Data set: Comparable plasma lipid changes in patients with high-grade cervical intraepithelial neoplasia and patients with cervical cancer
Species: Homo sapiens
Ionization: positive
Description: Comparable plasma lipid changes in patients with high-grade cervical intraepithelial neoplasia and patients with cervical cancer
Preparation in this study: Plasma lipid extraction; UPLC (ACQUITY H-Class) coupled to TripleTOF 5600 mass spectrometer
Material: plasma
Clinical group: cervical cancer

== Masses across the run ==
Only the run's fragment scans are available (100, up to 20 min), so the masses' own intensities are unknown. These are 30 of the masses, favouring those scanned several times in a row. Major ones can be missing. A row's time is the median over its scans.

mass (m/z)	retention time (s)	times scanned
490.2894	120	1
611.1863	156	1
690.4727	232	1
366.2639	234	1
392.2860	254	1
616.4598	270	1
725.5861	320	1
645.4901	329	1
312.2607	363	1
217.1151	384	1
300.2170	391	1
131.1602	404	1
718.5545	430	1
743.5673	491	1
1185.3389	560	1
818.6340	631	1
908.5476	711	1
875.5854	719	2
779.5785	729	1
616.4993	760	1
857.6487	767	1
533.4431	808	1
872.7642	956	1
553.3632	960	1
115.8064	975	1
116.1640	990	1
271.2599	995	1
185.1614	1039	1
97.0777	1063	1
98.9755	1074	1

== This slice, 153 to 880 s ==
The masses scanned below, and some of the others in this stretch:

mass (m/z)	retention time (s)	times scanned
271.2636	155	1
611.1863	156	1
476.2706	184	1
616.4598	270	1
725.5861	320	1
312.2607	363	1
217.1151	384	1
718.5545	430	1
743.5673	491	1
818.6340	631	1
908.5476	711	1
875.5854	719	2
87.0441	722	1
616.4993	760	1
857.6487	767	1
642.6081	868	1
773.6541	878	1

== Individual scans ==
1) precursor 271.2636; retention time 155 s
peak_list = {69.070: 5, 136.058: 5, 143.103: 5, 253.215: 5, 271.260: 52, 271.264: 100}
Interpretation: Ion formula probably C17H35O2+.

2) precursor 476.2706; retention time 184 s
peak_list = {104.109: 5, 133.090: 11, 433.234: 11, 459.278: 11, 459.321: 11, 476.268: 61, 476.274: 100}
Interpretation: Ion formula probably C21H44NNaO7P+. A better scan would help confirm this.

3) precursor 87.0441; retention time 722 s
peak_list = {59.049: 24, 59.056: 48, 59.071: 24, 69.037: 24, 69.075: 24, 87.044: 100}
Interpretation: Likely formula C4H6O2 ([M+H]+, ion C4H7O2+).

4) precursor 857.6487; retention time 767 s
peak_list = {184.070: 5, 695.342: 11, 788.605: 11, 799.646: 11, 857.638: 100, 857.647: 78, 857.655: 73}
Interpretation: Ion formula probably C48H91NO9P+. The selected precursor is its M+1 isotope peak.

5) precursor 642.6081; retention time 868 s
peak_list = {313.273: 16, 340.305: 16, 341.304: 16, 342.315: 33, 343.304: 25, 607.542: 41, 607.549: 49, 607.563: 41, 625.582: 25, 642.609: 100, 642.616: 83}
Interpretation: Ion formula probably C39H80NO5+.

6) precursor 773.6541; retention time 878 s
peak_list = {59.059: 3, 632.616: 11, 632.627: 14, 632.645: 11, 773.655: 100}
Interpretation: Probably PE-Cer 42:1;O2, C44H89N2O6P, as [M+H]+. (p = 0.75).
Assigned peaks: 59.059 C2H7N2+; 632.616 C38H83NO3P+; 773.655 C44H90N2O6P+ precursor

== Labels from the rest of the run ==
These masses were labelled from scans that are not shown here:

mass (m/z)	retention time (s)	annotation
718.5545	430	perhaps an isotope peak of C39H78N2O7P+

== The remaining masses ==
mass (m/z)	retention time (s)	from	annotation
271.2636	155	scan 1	tentatively C17H35O2+
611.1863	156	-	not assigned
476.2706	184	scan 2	tentatively C21H44NNaO7P+
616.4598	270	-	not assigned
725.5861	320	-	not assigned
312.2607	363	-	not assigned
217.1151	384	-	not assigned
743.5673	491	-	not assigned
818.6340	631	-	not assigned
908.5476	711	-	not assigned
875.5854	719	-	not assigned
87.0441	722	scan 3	probably C4H6O2 [M+H]+
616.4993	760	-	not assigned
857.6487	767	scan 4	perhaps an isotope peak of C48H91NO9P+
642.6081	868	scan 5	tentatively C39H80NO5+
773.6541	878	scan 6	likely PE-Cer 42:1;O2, C44H89N2O6P [M+H]+